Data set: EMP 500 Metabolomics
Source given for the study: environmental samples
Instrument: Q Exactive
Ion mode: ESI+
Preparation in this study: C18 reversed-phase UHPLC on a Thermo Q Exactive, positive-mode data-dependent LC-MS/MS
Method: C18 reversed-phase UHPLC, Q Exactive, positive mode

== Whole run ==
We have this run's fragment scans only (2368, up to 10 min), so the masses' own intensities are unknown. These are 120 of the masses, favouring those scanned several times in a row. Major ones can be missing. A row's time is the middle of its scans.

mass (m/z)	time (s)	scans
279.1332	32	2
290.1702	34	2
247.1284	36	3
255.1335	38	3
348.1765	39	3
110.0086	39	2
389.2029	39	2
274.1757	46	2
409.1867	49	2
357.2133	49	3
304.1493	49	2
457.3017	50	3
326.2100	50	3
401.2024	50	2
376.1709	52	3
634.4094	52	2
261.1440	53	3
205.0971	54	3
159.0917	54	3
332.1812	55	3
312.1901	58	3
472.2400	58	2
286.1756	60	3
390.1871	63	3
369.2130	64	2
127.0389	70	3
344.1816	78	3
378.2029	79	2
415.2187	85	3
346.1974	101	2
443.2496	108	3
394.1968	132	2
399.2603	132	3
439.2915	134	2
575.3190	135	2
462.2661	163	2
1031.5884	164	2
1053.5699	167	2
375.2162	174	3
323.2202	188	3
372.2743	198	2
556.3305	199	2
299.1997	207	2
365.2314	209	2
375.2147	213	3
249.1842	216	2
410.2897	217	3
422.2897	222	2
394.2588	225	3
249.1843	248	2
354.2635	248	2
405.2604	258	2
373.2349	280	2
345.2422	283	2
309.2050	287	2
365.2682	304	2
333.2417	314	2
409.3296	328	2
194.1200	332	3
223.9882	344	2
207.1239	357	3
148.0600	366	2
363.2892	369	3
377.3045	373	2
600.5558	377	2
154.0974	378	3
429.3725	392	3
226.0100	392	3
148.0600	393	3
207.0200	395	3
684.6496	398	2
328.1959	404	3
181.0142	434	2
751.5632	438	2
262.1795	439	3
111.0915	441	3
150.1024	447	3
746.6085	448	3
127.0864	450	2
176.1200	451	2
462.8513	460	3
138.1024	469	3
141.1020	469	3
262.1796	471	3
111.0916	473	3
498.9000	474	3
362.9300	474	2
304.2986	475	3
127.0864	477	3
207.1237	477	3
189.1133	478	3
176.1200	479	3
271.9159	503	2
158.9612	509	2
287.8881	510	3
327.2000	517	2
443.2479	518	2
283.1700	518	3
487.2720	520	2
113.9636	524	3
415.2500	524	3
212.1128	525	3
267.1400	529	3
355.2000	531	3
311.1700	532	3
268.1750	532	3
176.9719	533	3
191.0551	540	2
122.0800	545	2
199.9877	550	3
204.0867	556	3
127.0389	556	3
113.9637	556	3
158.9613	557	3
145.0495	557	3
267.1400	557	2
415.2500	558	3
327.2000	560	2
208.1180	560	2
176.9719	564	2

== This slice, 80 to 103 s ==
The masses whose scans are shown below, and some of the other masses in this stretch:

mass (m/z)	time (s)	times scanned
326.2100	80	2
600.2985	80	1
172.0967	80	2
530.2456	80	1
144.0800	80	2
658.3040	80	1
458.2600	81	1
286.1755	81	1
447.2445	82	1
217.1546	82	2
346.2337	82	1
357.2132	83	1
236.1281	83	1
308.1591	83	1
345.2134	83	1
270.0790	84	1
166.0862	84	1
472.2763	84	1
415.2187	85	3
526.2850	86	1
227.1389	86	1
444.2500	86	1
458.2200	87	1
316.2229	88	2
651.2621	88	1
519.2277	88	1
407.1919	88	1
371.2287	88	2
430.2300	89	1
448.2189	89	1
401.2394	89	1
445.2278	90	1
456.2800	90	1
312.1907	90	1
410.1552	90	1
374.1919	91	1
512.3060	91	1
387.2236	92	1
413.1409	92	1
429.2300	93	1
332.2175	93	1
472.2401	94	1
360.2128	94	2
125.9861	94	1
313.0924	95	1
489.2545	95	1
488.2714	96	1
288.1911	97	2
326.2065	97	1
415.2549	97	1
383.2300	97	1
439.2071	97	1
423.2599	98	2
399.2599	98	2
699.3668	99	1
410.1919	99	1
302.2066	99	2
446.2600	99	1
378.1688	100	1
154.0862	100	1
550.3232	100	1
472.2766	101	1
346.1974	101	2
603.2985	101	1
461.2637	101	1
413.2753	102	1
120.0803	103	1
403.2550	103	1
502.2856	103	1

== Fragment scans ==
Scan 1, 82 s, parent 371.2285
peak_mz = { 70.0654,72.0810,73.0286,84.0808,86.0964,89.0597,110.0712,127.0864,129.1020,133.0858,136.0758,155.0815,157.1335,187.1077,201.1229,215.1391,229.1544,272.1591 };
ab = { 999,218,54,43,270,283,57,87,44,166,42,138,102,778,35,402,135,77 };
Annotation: Ion formula probably C17H31N4O5+. Estimated probability 0.59.
Fragment ions:
- 70.0654 = C4H8N+
- 72.0810 = C4H10N+
- 73.0286 = C3H5O2+
- 84.0808 = C5H10N+
- 86.0964 = C5H12N+
- 110.0712 = C5H8N3+
- 127.0864 = C6H11N2O+
- 129.1020 = C6H13N2O+
- 136.0758 = C8H10NO+
- 155.0815 = C7H11N2O2+
- 157.1335 = C8H17N2O+
- 187.1077 = C8H15N2O3+ loss of C9H16N2O2
- 215.1391 = C10H19N2O3+ loss of C7H12N2O2
- 229.1544 = C11H21N2O3+ loss of C6H10N2O2
- 272.1591 = C12H22N3O4+ loss of C5H9NO

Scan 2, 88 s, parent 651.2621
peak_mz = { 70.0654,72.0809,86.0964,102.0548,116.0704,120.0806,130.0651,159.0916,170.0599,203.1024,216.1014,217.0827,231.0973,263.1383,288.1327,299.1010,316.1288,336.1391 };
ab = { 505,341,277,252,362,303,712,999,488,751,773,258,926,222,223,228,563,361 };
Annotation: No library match. Formula: undetermined. Small ions: 159.0916 C10H11N2+, 130.0651 C9H8N+, 120.0806 C8H10N+, 116.0704 C5H10NO2+, 102.0548 C4H8NO2+, 86.0964 C5H12N+, 72.0809 C4H10N+, 70.0654 C4H8N+.

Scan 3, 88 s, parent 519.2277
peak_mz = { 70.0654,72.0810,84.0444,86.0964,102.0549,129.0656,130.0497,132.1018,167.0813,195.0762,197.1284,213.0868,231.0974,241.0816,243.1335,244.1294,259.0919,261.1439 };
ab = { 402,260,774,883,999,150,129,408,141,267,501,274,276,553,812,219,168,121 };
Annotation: C21H35N4O11+; most likely C21H34N4O11 as [M+H]+. No structure assigned. Estimated probability 0.98.
Ranked candidates for C21H34N4O11 [M+H]+:
- CC(C)CC(NC(=O)C(CCC(=O)O)NC(=O)C(CCC(=O)O)NC(=O)C(N)CCC(=O)O)C(=O)O (in silico), p=0.09
- CCC(C)C(NC(=O)C(CCC(=O)O)NC(=O)C(CCC(=O)O)NC(=O)C(N)CCC(=O)O)C(=O)O (in silico), p=0.06
- none of these, p=0.85
Fragment ions:
- 70.0654 = C4H8N+
- 72.0810 = C4H10N+
- 84.0444 = C4H6NO+
- 86.0964 = C5H12N+
- 102.0549 = C4H8NO2+
- 129.0656 = C5H9N2O2+
- 130.0497 = C5H8NO3+
- 132.1018 = C6H14NO2+
- 167.0813 = C8H11N2O2+
- 195.0762 = C9H11N2O3+
- 197.1284 = C10H17N2O2+
- 213.0868 = C9H13N2O4+
- 231.0974 = C9H15N2O5+
- 241.0816 = C10H13N2O5+
- 243.1335 = C11H19N2O4+
- 244.1294 = C10H18N3O4+
- 259.0919 = C10H15N2O6+
- 261.1439 = C11H21N2O5+

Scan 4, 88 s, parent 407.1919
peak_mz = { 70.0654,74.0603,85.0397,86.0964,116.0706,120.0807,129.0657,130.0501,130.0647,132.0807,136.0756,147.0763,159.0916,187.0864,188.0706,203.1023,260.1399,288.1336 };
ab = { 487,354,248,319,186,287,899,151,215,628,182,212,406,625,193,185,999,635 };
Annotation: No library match. Ranked ion formulas (unconfirmed): C19H27N4O6+, score 0.58. If right, neutral C19H26N4O6, [M+H]+. If C19H27N4O6+: assigned product ions: 288.1336 C15H18N3O3+, 260.1399 C14H18N3O2+, 203.1023 C8H15N2O4+, 188.0706 C11H10NO2+, 187.0864 C11H11N2O+, 159.0916 C10H11N2+, 147.0763 C5H11N2O3+, 136.0756 C8H10NO+, 132.0807 C9H10N+, 130.0647 C9H8N+, 130.0501 C5H8NO3+, 129.0657 C5H9N2O2+, 120.0807 C8H10N+, 116.0706 C5H10NO2+, 86.0964 C5H12N+, 85.0397 C3H5N2O+, 74.0603 C3H8NO+, 70.0654 C4H8N+.

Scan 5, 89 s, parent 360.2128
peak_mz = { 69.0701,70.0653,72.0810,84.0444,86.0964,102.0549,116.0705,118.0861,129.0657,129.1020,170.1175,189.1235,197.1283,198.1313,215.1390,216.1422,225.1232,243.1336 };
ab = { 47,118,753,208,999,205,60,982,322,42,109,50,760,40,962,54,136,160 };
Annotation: Tentatively Glu-Ile-Val, CCC(C)C(NC(=O)C(N)CCC(=O)O)C(=O)NC(C(=O)O)C(C)C or a related isomer (C16H29N3O6, [M+H]+). Estimated probability 0.52. Likely class: Polypeptides.
Ranked candidates for C16H29N3O6 [M+H]+:
- Glu-Ile-Val, CCC(C)C(NC(=O)C(N)CCC(=O)O)C(=O)NC(C(=O)O)C(C)C, p=0.34
- Glu-Leu-Val, CC(C)CC(NC(=O)C(N)CCC(=O)O)C(=O)NC(C(=O)O)C(C)C, p=0.09
- none of these, p=0.57
Fragment ions:
- 69.0701 = C5H9+
- 70.0653 = C4H8N+
- 72.0810 = C4H10N+
- 84.0444 = C4H6NO+
- 86.0964 = C5H12N+
- 102.0549 = C4H8NO2+
- 116.0705 = C5H10NO2+
- 118.0861 = C5H12NO2+
- 129.0657 = C5H9N2O2+
- 129.1020 = C6H13N2O+
- 170.1175 = C9H16NO2+ loss of C7H14N2O4
- 189.1235 = C8H17N2O3+ loss of C8H13NO3
- 197.1283 = C10H17N2O2+ loss of C6H13NO4
- 215.1390 = C10H19N2O3+ loss of C6H11NO3
- 225.1232 = C11H17N2O3+ loss of C5H13NO3
- 243.1336 = C11H19N2O4+ loss of C5H11NO2

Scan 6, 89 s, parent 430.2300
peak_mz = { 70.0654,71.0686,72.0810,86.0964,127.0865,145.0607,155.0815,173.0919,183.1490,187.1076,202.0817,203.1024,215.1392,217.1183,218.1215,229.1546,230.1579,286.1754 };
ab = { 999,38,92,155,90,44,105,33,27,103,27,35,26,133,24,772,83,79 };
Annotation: C18H32N5O7+; most likely C18H31N5O7 as [M+H]+. No structure assigned. Estimated probability 0.79.
Fragment ions:
- 70.0654 = C4H8N+
- 72.0810 = C4H10N+
- 86.0964 = C5H12N+
- 127.0865 = C6H11N2O+
- 145.0607 = C5H9N2O3+
- 155.0815 = C7H11N2O2+
- 187.1076 = C8H15N2O3+
- 217.1183 = C9H17N2O4+
- 229.1546 = C11H21N2O3+
- 286.1754 = C13H24N3O4+ loss of C5H8N2O3

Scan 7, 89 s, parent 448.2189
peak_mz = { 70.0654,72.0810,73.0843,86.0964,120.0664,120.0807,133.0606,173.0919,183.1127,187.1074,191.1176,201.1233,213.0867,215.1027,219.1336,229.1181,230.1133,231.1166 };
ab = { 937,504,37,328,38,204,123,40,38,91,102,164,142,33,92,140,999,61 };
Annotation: C21H30N5O6+; most likely C21H29N5O6 as [M+H]+. No structure assigned. Estimated probability 1.00.
Ranked candidates for C21H29N5O6 [M+H]+:
- CC(N)C(=O)NC(Cc1ccccc1)C(=O)N1CCCC1C(=O)NC(CC(N)=O)C(=O)O (in silico), p=0.12
- CC(NC(=O)C(N)Cc1ccccc1)C(=O)N1CCCC1C(=O)NC(CC(N)=O)C(=O)O (in silico), p=0.03
- none of these, p=0.85
Fragment ions:
- 70.0654 = C4H8N+
- 72.0810 = C4H10N+
- 86.0964 = C5H12N+
- 120.0807 = C8H10N+
- 133.0606 = C4H9N2O3+
- 173.0919 = C7H13N2O3+
- 187.1074 = C8H15N2O3+
- 191.1176 = C11H15N2O+
- 201.1233 = C9H17N2O3+
- 213.0867 = C9H13N2O4+
- 219.1336 = C9H19N2O4+
- 229.1181 = C10H17N2O4+
- 230.1133 = C9H16N3O4+

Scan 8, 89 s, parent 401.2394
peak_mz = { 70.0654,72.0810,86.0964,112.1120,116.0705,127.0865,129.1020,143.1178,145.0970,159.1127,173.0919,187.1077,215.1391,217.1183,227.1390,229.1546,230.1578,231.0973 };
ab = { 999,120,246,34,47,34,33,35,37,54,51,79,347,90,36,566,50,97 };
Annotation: C18H33N4O6+; most likely C18H32N4O6 as [M+H]+. No structure assigned. Estimated probability 0.93.
Fragment ions:
- 70.0654 = C4H8N+
- 72.0810 = C4H10N+
- 86.0964 = C5H12N+
- 116.0705 = C5H10NO2+
- 159.1127 = C7H15N2O2+
- 173.0919 = C7H13N2O3+
- 187.1077 = C8H15N2O3+
- 215.1391 = C10H19N2O3+ loss of C8H14N2O3
- 217.1183 = C9H17N2O4+ loss of C9H16N2O2
- 229.1546 = C11H21N2O3+ loss of C7H12N2O3
- 231.0973 = C9H15N2O5+ loss of C9H18N2O

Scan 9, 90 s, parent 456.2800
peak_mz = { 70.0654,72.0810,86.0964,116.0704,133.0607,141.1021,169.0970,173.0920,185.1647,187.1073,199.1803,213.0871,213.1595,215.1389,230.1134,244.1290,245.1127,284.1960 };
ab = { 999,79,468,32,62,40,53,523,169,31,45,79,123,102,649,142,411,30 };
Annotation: Ion formula probably C21H38N5O6+. Estimated probability 0.65.
Fragment ions:
- 70.0654 = C4H8N+
- 72.0810 = C4H10N+
- 86.0964 = C5H12N+
- 133.0607 = C4H9N2O3+
- 141.1021 = C7H13N2O+
- 169.0970 = C8H13N2O2+
- 173.0920 = C7H13N2O3+
- 185.1647 = C10H21N2O+
- 199.1803 = C11H23N2O+
- 213.0871 = C9H13N2O4+
- 213.1595 = C11H21N2O2+
- 215.1389 = C10H19N2O3+
- 230.1134 = C9H16N3O4+
- 244.1290 = C10H18N3O4+
- 245.1127 = C10H17N2O5+

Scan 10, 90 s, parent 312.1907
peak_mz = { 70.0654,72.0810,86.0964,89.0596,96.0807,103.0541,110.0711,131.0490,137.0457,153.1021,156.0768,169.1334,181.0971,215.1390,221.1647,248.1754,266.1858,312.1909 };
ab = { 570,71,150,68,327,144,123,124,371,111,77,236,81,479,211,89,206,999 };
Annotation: C15H26N3O4+; most likely C15H25N3O4 as [M+H]+. No structure assigned. Estimated probability 0.72.
Ranked candidates for C15H25N3O4 [M+H]+:
- Pro-Pro-Val, CC(C)C(NC(=O)C1CCCN1C(=O)C1CCCN1)C(=O)O, p=0.09
- Pro-Val-Pro, CC(C)C(NC(=O)C1CCCN1)C(=O)N1CCCC1C(=O)O, p=0.08
- none of these, p=0.83
Fragment ions:
- 70.0654 = C4H8N+
- 72.0810 = C4H10N+
- 86.0964 = C5H12N+
- 96.0807 = C6H10N+
- 103.0541 = C8H7+
- 110.0711 = C5H8N3+
- 131.0490 = C9H7O+
- 153.1021 = C8H13N2O+ loss of C7H13NO3
- 156.0768 = C6H10N3O2+ loss of C9H16O2
- 169.1334 = C9H17N2O+ loss of C6H9NO3
- 181.0971 = C9H13N2O2+ loss of C6H13NO2
- 215.1390 = C10H19N2O3+ loss of C5H7NO
- 221.1647 = C13H21N2O+ loss of C2H5NO3
- 248.1754 = C14H22N3O+ loss of CH2O2 + H2O
- 266.1858 = C14H24N3O2+ loss of CH2O2
- 312.1909 = C15H26N3O4+ (precursor)

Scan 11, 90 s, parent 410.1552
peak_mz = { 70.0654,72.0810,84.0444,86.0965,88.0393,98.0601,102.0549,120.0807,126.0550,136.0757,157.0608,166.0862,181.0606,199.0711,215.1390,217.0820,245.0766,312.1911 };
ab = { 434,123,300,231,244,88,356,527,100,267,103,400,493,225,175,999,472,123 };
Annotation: Tentatively Asp-Glu-Phe, NC(CC(=O)O)C(=O)NC(CCC(=O)O)C(=O)NC(Cc1ccccc1)C(=O)O or a related isomer (C18H23N3O8, [M+H]+). Estimated probability 0.62.
Fragment ions:
- 70.0654 = C4H8N+
- 72.0810 = C4H10N+
- 84.0444 = C4H6NO+
- 86.0965 = C5H12N+
- 88.0393 = C3H6NO2+
- 98.0601 = C5H8NO+
- 102.0549 = C4H8NO2+
- 120.0807 = C8H10N+
- 126.0550 = C6H8NO2+
- 136.0757 = C8H10NO+
- 157.0608 = C6H9N2O3+
- 166.0862 = C9H12NO2+
- 181.0606 = C8H9N2O3+
- 199.0711 = C8H11N2O4+
- 215.1390 = C10H19N2O3+ loss of C8H5NO5
- 217.0820 = C8H13N2O5+ loss of C10H11NO3
- 245.0766 = C9H13N2O6+ loss of C9H11NO2

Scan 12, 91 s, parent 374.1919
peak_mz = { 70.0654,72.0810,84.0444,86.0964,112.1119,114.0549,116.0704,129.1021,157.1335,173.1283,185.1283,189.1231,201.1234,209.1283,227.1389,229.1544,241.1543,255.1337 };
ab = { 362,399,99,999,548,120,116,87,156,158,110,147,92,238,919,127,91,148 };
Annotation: C16H28N3O7+; most likely C16H27N3O7 as [M+H]+. No structure assigned. Estimated probability 0.97.
Fragment ions:
- 70.0654 = C4H8N+
- 72.0810 = C4H10N+
- 84.0444 = C4H6NO+
- 86.0964 = C5H12N+
- 112.1119 = C7H14N+
- 114.0549 = C5H8NO2+
- 116.0704 = C5H10NO2+
- 129.1021 = C6H13N2O+
- 157.1335 = C8H17N2O+
- 173.1283 = C8H17N2O2+
- 185.1283 = C9H17N2O2+ loss of C7H11NO5
- 189.1231 = C8H17N2O3+ loss of C8H11NO4
- 201.1234 = C9H17N2O3+ loss of C7H11NO4
- 209.1283 = C11H17N2O2+ loss of C5H11NO5
- 227.1389 = C11H19N2O3+ loss of C5H9NO4
- 229.1544 = C11H21N2O3+ loss of C5H7NO4
- 241.1543 = C12H21N2O3+ loss of C4H7NO4
- 255.1337 = C12H19N2O4+ loss of C4H9NO3

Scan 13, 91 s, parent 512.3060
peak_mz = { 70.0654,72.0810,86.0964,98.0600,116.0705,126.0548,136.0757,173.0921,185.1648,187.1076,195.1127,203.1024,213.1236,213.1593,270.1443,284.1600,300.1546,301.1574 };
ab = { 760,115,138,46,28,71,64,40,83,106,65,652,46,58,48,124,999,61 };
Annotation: C24H42N5O7+; most likely C24H41N5O7 as [M+H]+. No structure assigned. Estimated probability 0.95.
Ranked candidates for C24H41N5O7 [M+H]+:
- CC(C)CC(N)C(=O)NC(C(=O)N1CCCC1C(=O)N1CCCC1C(=O)NC(CO)C(=O)O)C(C)C (in silico), p=0.07
- CCC(C)C(N)C(=O)NC(C(=O)N1CCCC1C(=O)N1CCCC1C(=O)NC(CO)C(=O)O)C(C)C (in silico), p=0.07
- CCC(C)C(NC(=O)C(N)C(C)C)C(=O)N1CCCC1C(=O)N1CCCC1C(=O)NC(CO)C(=O)O (in silico), p=0.03
- none of these, p=0.83
Fragment ions:
- 70.0654 = C4H8N+
- 72.0810 = C4H10N+
- 86.0964 = C5H12N+
- 98.0600 = C5H8NO+
- 126.0548 = C6H8NO2+
- 136.0757 = C8H10NO+
- 173.0921 = C7H13N2O3+
- 185.1648 = C10H21N2O+
- 187.1076 = C8H15N2O3+
- 195.1127 = C10H15N2O2+
- 203.1024 = C8H15N2O4+
- 213.1236 = C10H17N2O3+
- 213.1593 = C11H21N2O2+
- 270.1443 = C12H20N3O4+
- 284.1600 = C13H22N3O4+
- 300.1546 = C13H22N3O5+

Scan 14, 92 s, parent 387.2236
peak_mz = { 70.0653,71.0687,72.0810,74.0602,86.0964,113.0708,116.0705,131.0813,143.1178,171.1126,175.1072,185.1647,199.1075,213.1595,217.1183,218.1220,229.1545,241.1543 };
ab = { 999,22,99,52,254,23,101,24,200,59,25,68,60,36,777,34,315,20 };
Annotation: C17H31N4O6+; most likely C17H30N4O6 as [M+H]+. No structure assigned. Estimated probability 0.98. Likely class: Polypeptides.
Ranked candidates for C17H30N4O6 [M+H]+:
- CCC(C)C(NC(=O)CN)C(=O)N1CCCC1C(=O)NC(C(=O)O)C(C)O (in silico), p=0.07
- CC(C)CC(NC(=O)CN)C(=O)N1CCCC1C(=O)NC(C(=O)O)C(C)O (in silico), p=0.03
- none of these, p=0.90
Fragment ions:
- 70.0653 = C4H8N+
- 72.0810 = C4H10N+
- 74.0602 = C3H8NO+
- 86.0964 = C5H12N+
- 116.0705 = C5H10NO2+
- 143.1178 = C7H15N2O+
- 171.1126 = C8H15N2O2+
- 185.1647 = C10H21N2O+
- 199.1075 = C9H15N2O3+ loss of C8H16N2O3
- 217.1183 = C9H17N2O4+ loss of C8H14N2O2
- 229.1545 = C11H21N2O3+ loss of C6H10N2O3

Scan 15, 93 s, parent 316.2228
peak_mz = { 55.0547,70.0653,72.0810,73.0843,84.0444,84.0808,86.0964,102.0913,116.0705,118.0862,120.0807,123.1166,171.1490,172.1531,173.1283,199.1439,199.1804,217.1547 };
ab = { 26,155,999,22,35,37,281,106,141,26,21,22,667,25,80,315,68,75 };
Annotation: Likely CC(C)C(N)C(=O)NC(C(=O)NC(C(=O)O)C(C)C)C(C)C or a close isomer (C15H29N3O4, [M+H]+). Estimated probability 0.70.
Fragment ions:
- 70.0653 = C4H8N+
- 72.0810 = C4H10N+
- 86.0964 = C5H12N+
- 102.0913 = C5H12NO+
- 116.0705 = C5H10NO2+
- 171.1490 = C9H19N2O+ loss of C6H11NO3
- 173.1283 = C8H17N2O2+ loss of C7H13NO2
- 199.1439 = C10H19N2O2+ loss of C5H11NO2
- 199.1804 = C11H23N2O+ loss of C4H7NO3
- 217.1547 = C10H21N2O3+ loss of C5H9NO

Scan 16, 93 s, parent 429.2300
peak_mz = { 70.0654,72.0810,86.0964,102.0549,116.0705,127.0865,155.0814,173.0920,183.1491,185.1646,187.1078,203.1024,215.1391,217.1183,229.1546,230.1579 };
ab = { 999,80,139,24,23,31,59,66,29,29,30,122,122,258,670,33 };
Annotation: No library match. Formula: undetermined. Small ions: 173.0920 C7H13N2O3+, 155.0814 C7H11N2O2+, 86.0964 C5H12N+, 72.0810 C4H10N+, 70.0654 C4H8N+.

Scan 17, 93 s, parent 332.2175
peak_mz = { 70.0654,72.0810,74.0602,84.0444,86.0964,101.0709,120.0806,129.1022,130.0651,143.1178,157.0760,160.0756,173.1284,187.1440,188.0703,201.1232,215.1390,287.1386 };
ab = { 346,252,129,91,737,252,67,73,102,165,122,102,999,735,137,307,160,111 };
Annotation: C15H30N3O5+; most likely C15H29N3O5 as [M+H]+. No structure assigned. Estimated probability 0.95.
Ranked candidates for C15H29N3O5 [M+H]+:
- Thr-Val-Leu, CC(C)CC(NC(=O)C(NC(=O)C(N)C(C)O)C(C)C)C(=O)O, p=0.20
- Thr-Val-Ile, CCC(C)C(NC(=O)C(NC(=O)C(N)C(C)O)C(C)C)C(=O)O, p=0.14
- none of these, p=0.66
Fragment ions:
- 70.0654 = C4H8N+
- 72.0810 = C4H10N+
- 74.0602 = C3H8NO+
- 84.0444 = C4H6NO+
- 86.0964 = C5H12N+
- 101.0709 = C4H9N2O+
- 120.0806 = C8H10N+
- 129.1022 = C6H13N2O+
- 130.0651 = C9H8N+
- 143.1178 = C7H15N2O+ loss of C8H15NO4
- 157.0760 = C10H9N2+
- 160.0756 = C10H10NO+
- 173.1284 = C8H17N2O2+ loss of C7H13NO3
- 187.1440 = C9H19N2O2+ loss of C6H11NO3
- 201.1232 = C9H17N2O3+ loss of C6H13NO2
- 215.1390 = C10H19N2O3+ loss of C5H11NO2

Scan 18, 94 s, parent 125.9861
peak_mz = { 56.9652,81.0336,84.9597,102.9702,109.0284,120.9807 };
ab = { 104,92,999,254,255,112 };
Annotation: Reads as calcium adduct ion (CaC3H4NO2+). Estimated probability 0.65.

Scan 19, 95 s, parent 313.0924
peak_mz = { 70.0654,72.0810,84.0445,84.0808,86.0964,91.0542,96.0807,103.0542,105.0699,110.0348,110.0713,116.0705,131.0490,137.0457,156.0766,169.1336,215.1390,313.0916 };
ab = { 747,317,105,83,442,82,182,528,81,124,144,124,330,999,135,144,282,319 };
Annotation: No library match. Ranked ion formulas (unconfirmed): C15H13N4O4+, score 0.34. Small ions: 156.0766 C6H10N3O2+, 137.0457 C5H5N4O+, 116.0705 C5H10NO2+, 110.0713 C5H8N3+, 110.0348 C4H4N3O+, 105.0699 C8H9+, 103.0542 C8H7+, 96.0807 C6H10N+, 91.0542 C7H7+, 86.0964 C5H12N+, 84.0808 C5H10N+, 84.0445 C4H6NO+, 72.0810 C4H10N+, 70.0654 C4H8N+.

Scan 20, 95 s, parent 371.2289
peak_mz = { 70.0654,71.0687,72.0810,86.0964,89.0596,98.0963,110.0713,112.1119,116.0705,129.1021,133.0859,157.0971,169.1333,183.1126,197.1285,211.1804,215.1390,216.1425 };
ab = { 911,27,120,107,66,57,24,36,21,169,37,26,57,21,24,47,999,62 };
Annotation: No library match. Ranked ion formulas (unconfirmed): C17H31N4O5+, score 0.20. Small ions: 98.0963 C6H12N+, 89.0596 C4H9O2+, 86.0964 C5H12N+, 72.0810 C4H10N+, 70.0654 C4H8N+.

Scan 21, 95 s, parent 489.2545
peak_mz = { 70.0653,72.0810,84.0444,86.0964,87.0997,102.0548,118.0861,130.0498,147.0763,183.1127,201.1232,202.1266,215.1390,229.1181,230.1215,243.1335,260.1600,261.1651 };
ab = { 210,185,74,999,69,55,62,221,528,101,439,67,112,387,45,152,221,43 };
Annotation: Ion formula C21H37N4O9+; adduct and structure open. This scan alone may not settle the call. Estimated probability 0.97.
Fragment ions:
- 70.0653 = C4H8N+
- 72.0810 = C4H10N+
- 84.0444 = C4H6NO+
- 86.0964 = C5H12N+
- 102.0548 = C4H8NO2+
- 118.0861 = C5H12NO2+
- 130.0498 = C5H8NO3+
- 147.0763 = C5H11N2O3+
- 183.1127 = C9H15N2O2+
- 201.1232 = C9H17N2O3+
- 215.1390 = C10H19N2O3+
- 229.1181 = C10H17N2O4+
- 243.1335 = C11H19N2O4+
- 260.1600 = C11H22N3O4+

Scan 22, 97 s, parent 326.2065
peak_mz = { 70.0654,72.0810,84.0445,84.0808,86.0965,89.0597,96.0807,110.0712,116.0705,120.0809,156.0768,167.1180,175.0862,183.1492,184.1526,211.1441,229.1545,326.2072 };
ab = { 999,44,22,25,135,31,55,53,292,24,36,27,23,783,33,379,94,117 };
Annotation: Tentatively Pro-Ile-Pro, CCC(C)C(NC(=O)C1CCCN1)C(=O)N1CCCC1C(=O)O or a related isomer (C16H27N3O4, [M+H]+). Estimated probability 0.50.
Ranked candidates for C16H27N3O4 [M+H]+:
- Pro-Ile-Pro, CCC(C)C(NC(=O)C1CCCN1)C(=O)N1CCCC1C(=O)O, p=0.39
- Pro-Leu-Pro, CC(C)CC(NC(=O)C1CCCN1)C(=O)N1CCCC1C(=O)O, p=0.07
- Ile-Pro-Pro, CCC(C)C(N)C(=O)N1CCCC1C(=O)N1CCCC1C(=O)O, p=0.04
- none of these, p=0.50
Fragment ions:
- 70.0654 = C4H8N+
- 72.0810 = C4H10N+
- 86.0965 = C5H12N+
- 96.0807 = C6H10N+
- 110.0712 = C5H8N3+
- 116.0705 = C5H10NO2+
- 183.1492 = C10H19N2O+ loss of C6H9NO3
- 211.1441 = C11H19N2O2+ loss of C5H9NO2
- 229.1545 = C11H21N2O3+ loss of C5H7NO
- 326.2072 = C16H28N3O4+ (precursor)

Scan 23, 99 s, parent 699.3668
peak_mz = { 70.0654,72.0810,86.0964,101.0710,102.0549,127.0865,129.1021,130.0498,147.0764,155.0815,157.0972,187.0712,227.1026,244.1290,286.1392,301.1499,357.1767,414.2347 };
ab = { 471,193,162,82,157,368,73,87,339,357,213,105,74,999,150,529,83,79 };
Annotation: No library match. Formula: undetermined. Small ions: 157.0972 C7H13N2O2+, 155.0815 C7H11N2O2+, 147.0764 C5H11N2O3+, 130.0498 C5H8NO3+, 127.0865 C6H11N2O+, 102.0549 C4H8NO2+, 101.0710 C4H9N2O+, 86.0964 C5H12N+, 72.0810 C4H10N+, 70.0654 C4H8N+.

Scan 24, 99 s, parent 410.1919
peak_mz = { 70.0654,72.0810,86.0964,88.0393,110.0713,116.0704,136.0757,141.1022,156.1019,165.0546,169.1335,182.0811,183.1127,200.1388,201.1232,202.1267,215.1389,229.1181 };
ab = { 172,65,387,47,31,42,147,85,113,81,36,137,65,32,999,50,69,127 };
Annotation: Tentatively Asp-Ile-Tyr, CCC(C)C(NC(=O)C(N)CC(=O)O)C(=O)NC(Cc1ccc(O)cc1)C(=O)O or a related isomer (C19H27N3O7, [M+H]+). Estimated probability 0.52. Likely class: Polypeptides.
Ranked candidates for C19H27N3O7 [M+H]+:
- Asp-Ile-Tyr, CCC(C)C(NC(=O)C(N)CC(=O)O)C(=O)NC(Cc1ccc(O)cc1)C(=O)O, p=0.32
- Asp-Leu-Tyr, CC(C)CC(NC(=O)C(N)CC(=O)O)C(=O)NC(Cc1ccc(O)cc1)C(=O)O, p=0.08
- none of these, p=0.60
Fragment ions:
- 70.0654 = C4H8N+
- 72.0810 = C4H10N+
- 86.0964 = C5H12N+
- 88.0393 = C3H6NO2+
- 116.0704 = C5H10NO2+
- 136.0757 = C8H10NO+
- 141.1022 = C7H13N2O+
- 156.1019 = C8H14NO2+
- 165.0546 = C9H9O3+
- 182.0811 = C9H12NO3+
- 183.1127 = C9H15N2O2+
- 201.1232 = C9H17N2O3+
- 215.1389 = C10H19N2O3+ loss of C9H9NO4
- 229.1181 = C10H17N2O4+ loss of C9H11NO3

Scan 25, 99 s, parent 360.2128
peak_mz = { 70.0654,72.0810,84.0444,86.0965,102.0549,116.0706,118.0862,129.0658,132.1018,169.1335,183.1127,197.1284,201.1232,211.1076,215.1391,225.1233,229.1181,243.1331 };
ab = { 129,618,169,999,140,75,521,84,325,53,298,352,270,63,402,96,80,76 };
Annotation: Tentatively Glu-Ile-Val, CCC(C)C(NC(=O)C(N)CCC(=O)O)C(=O)NC(C(=O)O)C(C)C or a related isomer (C16H29N3O6, [M+H]+). Estimated probability 0.51.
Ranked candidates for C16H29N3O6 [M+H]+:
- Glu-Ile-Val, CCC(C)C(NC(=O)C(N)CCC(=O)O)C(=O)NC(C(=O)O)C(C)C, p=0.34
- Glu-Leu-Val, CC(C)CC(NC(=O)C(N)CCC(=O)O)C(=O)NC(C(=O)O)C(C)C, p=0.09
- none of these, p=0.57
Fragment ions:
- 70.0654 = C4H8N+
- 72.0810 = C4H10N+
- 84.0444 = C4H6NO+
- 86.0965 = C5H12N+
- 102.0549 = C4H8NO2+
- 116.0706 = C5H10NO2+
- 118.0862 = C5H12NO2+
- 129.0658 = C5H9N2O2+
- 132.1018 = C6H14NO2+
- 169.1335 = C9H17N2O+ loss of C7H13NO5
- 183.1127 = C9H15N2O2+ loss of C7H15NO4
- 197.1284 = C10H17N2O2+ loss of C6H13NO4
- 201.1232 = C9H17N2O3+ loss of C7H13NO3
- 211.1076 = C10H15N2O3+ loss of C6H15NO3
- 215.1391 = C10H19N2O3+ loss of C6H11NO3
- 225.1233 = C11H17N2O3+ loss of C5H13NO3
- 229.1181 = C10H17N2O4+ loss of C6H13NO2
- 243.1331 = C11H19N2O4+ loss of C5H11NO2

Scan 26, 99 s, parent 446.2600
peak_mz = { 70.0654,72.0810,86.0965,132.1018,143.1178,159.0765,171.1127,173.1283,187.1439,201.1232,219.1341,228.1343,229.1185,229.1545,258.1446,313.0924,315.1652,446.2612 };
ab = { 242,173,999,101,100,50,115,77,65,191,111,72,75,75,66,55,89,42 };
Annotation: Ion formula probably C19H36N5O7+. Estimated probability 0.79.
Fragment ions:
- 70.0654 = C4H8N+
- 72.0810 = C4H10N+
- 86.0965 = C5H12N+
- 132.1018 = C6H14NO2+
- 143.1178 = C7H15N2O+
- 159.0765 = C6H11N2O3+
- 171.1127 = C8H15N2O2+
- 173.1283 = C8H17N2O2+
- 187.1439 = C9H19N2O2+
- 201.1232 = C9H17N2O3+
- 219.1341 = C9H19N2O4+
- 228.1343 = C10H18N3O3+
- 229.1185 = C10H17N2O4+
- 229.1545 = C11H21N2O3+
- 258.1446 = C11H20N3O4+ loss of C8H16N2O3
- 315.1652 = C13H23N4O5+ loss of C6H13NO2
- 446.2612 = C19H36N5O7+ (precursor)

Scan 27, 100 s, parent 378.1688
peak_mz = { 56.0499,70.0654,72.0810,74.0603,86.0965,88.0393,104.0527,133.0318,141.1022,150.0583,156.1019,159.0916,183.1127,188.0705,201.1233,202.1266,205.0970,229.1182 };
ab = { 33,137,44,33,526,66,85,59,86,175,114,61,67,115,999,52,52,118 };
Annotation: C15H28N3O6S+; most likely C15H27N3O6S as [M+H]+. No structure assigned. Estimated probability 0.94.
Ranked candidates for C15H27N3O6S [M+H]+:
- Ile-Asp-Met, CCC(C)C(N)C(=O)NC(CC(=O)O)C(=O)NC(CCSC)C(=O)O, p=0.07
- Leu-Asp-Met, CSCCC(NC(=O)C(CC(=O)O)NC(=O)C(N)CC(C)C)C(=O)O, p=0.04
- none of these, p=0.89
Fragment ions:
- 70.0654 = C4H8N+
- 72.0810 = C4H10N+
- 86.0965 = C5H12N+
- 88.0393 = C3H6NO2+
- 104.0527 = C4H10NS+
- 133.0318 = C5H9O2S+
- 141.1022 = C7H13N2O+
- 150.0583 = C5H12NO2S+
- 156.1019 = C8H14NO2+
- 159.0916 = C10H11N2+
- 183.1127 = C9H15N2O2+ loss of C6H13NO4S
- 188.0705 = C11H10NO2+
- 201.1233 = C9H17N2O3+ loss of C6H11NO3S
- 205.0970 = C11H13N2O2+
- 229.1182 = C10H17N2O4+ loss of C5H11NO2S

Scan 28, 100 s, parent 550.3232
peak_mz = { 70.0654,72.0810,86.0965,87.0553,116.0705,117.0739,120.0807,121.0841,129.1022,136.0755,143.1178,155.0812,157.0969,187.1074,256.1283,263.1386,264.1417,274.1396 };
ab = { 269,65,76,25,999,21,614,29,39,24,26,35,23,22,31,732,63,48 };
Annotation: Ion formula probably C27H44N5O7+. Estimated probability 0.55.
Fragment ions:
- 70.0654 = C4H8N+
- 72.0810 = C4H10N+
- 86.0965 = C5H12N+
- 116.0705 = C5H10NO2+
- 120.0807 = C8H10N+
- 263.1386 = C14H19N2O3+
- 274.1396 = C11H20N3O5+

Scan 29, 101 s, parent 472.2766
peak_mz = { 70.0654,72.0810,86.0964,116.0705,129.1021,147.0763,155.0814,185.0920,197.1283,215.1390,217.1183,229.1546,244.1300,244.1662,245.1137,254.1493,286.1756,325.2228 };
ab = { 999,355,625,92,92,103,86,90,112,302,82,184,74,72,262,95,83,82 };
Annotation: C21H38N5O7+; most likely C21H37N5O7 as [M+H]+. No structure assigned. This scan alone may not settle the call. Estimated probability 0.89.
Fragment ions:
- 70.0654 = C4H8N+
- 72.0810 = C4H10N+
- 86.0964 = C5H12N+
- 116.0705 = C5H10NO2+
- 129.1021 = C6H13N2O+
- 147.0763 = C5H11N2O3+
- 155.0814 = C7H11N2O2+
- 185.0920 = C8H13N2O3+
- 197.1283 = C10H17N2O2+
- 215.1390 = C10H19N2O3+
- 217.1183 = C9H17N2O4+
- 229.1546 = C11H21N2O3+
- 244.1300 = C10H18N3O4+
- 244.1662 = C11H22N3O3+
- 245.1137 = C10H17N2O5+
- 254.1493 = C12H20N3O3+
- 286.1756 = C13H24N3O4+ loss of C8H14N2O3

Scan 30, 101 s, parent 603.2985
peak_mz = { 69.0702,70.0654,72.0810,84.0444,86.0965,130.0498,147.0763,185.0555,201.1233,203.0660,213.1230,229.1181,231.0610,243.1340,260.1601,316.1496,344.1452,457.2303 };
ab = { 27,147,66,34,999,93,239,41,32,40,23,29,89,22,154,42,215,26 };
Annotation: C25H43N6O11+; most likely C25H42N6O11 as [M+H]+. No structure assigned. This scan alone may not settle the call. Estimated probability 0.88.
Fragment ions:
- 70.0654 = C4H8N+
- 72.0810 = C4H10N+
- 86.0965 = C5H12N+
- 130.0498 = C5H8NO3+
- 147.0763 = C5H11N2O3+
- 185.0555 = C7H9N2O4+
- 231.0610 = C8H11N2O6+
- 260.1601 = C11H22N3O4+
- 316.1496 = C13H22N3O6+
- 344.1452 = C14H22N3O7+

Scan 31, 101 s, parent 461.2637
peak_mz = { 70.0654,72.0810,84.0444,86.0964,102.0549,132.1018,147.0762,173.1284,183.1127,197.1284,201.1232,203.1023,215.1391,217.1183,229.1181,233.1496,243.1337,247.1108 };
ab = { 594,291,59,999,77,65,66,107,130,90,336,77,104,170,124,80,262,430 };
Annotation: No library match. Ranked ion formulas (unconfirmed): C25H37N2O6+, score 0.41. Small ions: 173.1284 C8H17N2O2+, 147.0762 C5H11N2O3+, 132.1018 C6H14NO2+, 102.0549 C4H8NO2+, 86.0964 C5H12N+, 84.0444 C4H6NO+, 72.0810 C4H10N+, 70.0654 C4H8N+.

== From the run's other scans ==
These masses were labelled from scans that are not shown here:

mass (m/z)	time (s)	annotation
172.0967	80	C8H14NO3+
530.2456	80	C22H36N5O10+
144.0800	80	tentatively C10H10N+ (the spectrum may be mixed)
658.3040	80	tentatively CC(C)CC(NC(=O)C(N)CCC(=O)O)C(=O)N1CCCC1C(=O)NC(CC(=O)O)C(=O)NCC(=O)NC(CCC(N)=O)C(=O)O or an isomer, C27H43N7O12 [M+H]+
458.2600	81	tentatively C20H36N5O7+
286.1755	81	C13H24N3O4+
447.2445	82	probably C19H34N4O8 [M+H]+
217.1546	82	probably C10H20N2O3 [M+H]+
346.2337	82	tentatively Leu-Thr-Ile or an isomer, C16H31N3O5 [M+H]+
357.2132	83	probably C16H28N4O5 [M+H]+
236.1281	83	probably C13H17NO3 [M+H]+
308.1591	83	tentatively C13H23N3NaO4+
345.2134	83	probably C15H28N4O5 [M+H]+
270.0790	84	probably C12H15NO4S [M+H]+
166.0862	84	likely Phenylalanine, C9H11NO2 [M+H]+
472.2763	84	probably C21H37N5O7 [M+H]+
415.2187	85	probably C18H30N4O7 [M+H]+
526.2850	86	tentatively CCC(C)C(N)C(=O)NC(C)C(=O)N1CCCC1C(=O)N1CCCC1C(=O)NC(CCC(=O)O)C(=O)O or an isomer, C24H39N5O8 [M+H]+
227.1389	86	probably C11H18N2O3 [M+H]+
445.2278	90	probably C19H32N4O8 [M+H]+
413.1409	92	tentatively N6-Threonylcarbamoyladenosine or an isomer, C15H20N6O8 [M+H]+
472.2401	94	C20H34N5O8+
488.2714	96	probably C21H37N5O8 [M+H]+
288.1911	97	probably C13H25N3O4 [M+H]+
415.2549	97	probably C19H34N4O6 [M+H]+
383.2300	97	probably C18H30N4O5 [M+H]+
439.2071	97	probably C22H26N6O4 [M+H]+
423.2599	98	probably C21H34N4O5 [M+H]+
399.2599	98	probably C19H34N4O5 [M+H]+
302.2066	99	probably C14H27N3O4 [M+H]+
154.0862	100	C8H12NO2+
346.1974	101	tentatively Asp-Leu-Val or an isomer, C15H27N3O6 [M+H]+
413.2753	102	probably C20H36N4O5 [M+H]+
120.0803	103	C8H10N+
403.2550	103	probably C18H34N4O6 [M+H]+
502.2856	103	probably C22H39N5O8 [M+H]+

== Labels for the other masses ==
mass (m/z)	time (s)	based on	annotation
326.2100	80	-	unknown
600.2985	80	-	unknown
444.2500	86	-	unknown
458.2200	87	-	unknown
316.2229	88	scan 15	likely CC(C)C(N)C(=O)NC(C(=O)NC(C(=O)O)C(C)C)C(C)C or an isomer, C15H29N3O4 [M+H]+
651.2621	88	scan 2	unknown
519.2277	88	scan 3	probably C21H34N4O11 [M+H]+
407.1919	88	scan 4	unknown
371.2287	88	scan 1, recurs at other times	tentatively C17H31N4O5+ (perhaps background, or a peak's tail)
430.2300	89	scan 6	probably C18H31N5O7 [M+H]+
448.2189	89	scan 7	probably C21H29N5O6 [M+H]+
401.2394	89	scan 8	probably C18H32N4O6 [M+H]+
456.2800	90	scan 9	tentatively C21H38N5O6+
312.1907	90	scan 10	probably C15H25N3O4 [M+H]+
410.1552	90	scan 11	tentatively Asp-Glu-Phe or an isomer, C18H23N3O8 [M+H]+
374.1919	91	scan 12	probably C16H27N3O7 [M+H]+
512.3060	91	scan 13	probably C24H41N5O7 [M+H]+
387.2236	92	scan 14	probably C17H30N4O6 [M+H]+
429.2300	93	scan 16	unknown
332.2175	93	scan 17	probably C15H29N3O5 [M+H]+
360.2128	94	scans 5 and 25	tentatively Glu-Ile-Val or an isomer, C16H29N3O6 [M+H]+
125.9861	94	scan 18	probably a calcium adduct ion
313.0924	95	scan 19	unknown
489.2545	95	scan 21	probably C21H37N4O9+
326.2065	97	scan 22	tentatively Pro-Ile-Pro or an isomer, C16H27N3O4 [M+H]+
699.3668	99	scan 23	unknown
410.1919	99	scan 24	tentatively Asp-Ile-Tyr or an isomer, C19H27N3O7 [M+H]+
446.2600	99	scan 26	tentatively C19H36N5O7+
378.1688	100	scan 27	probably C15H27N3O6S [M+H]+
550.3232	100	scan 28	tentatively C27H44N5O7+
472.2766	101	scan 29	probably C21H37N5O7 [M+H]+
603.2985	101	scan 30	probably C25H42N6O11 [M+H]+
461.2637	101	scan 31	unknown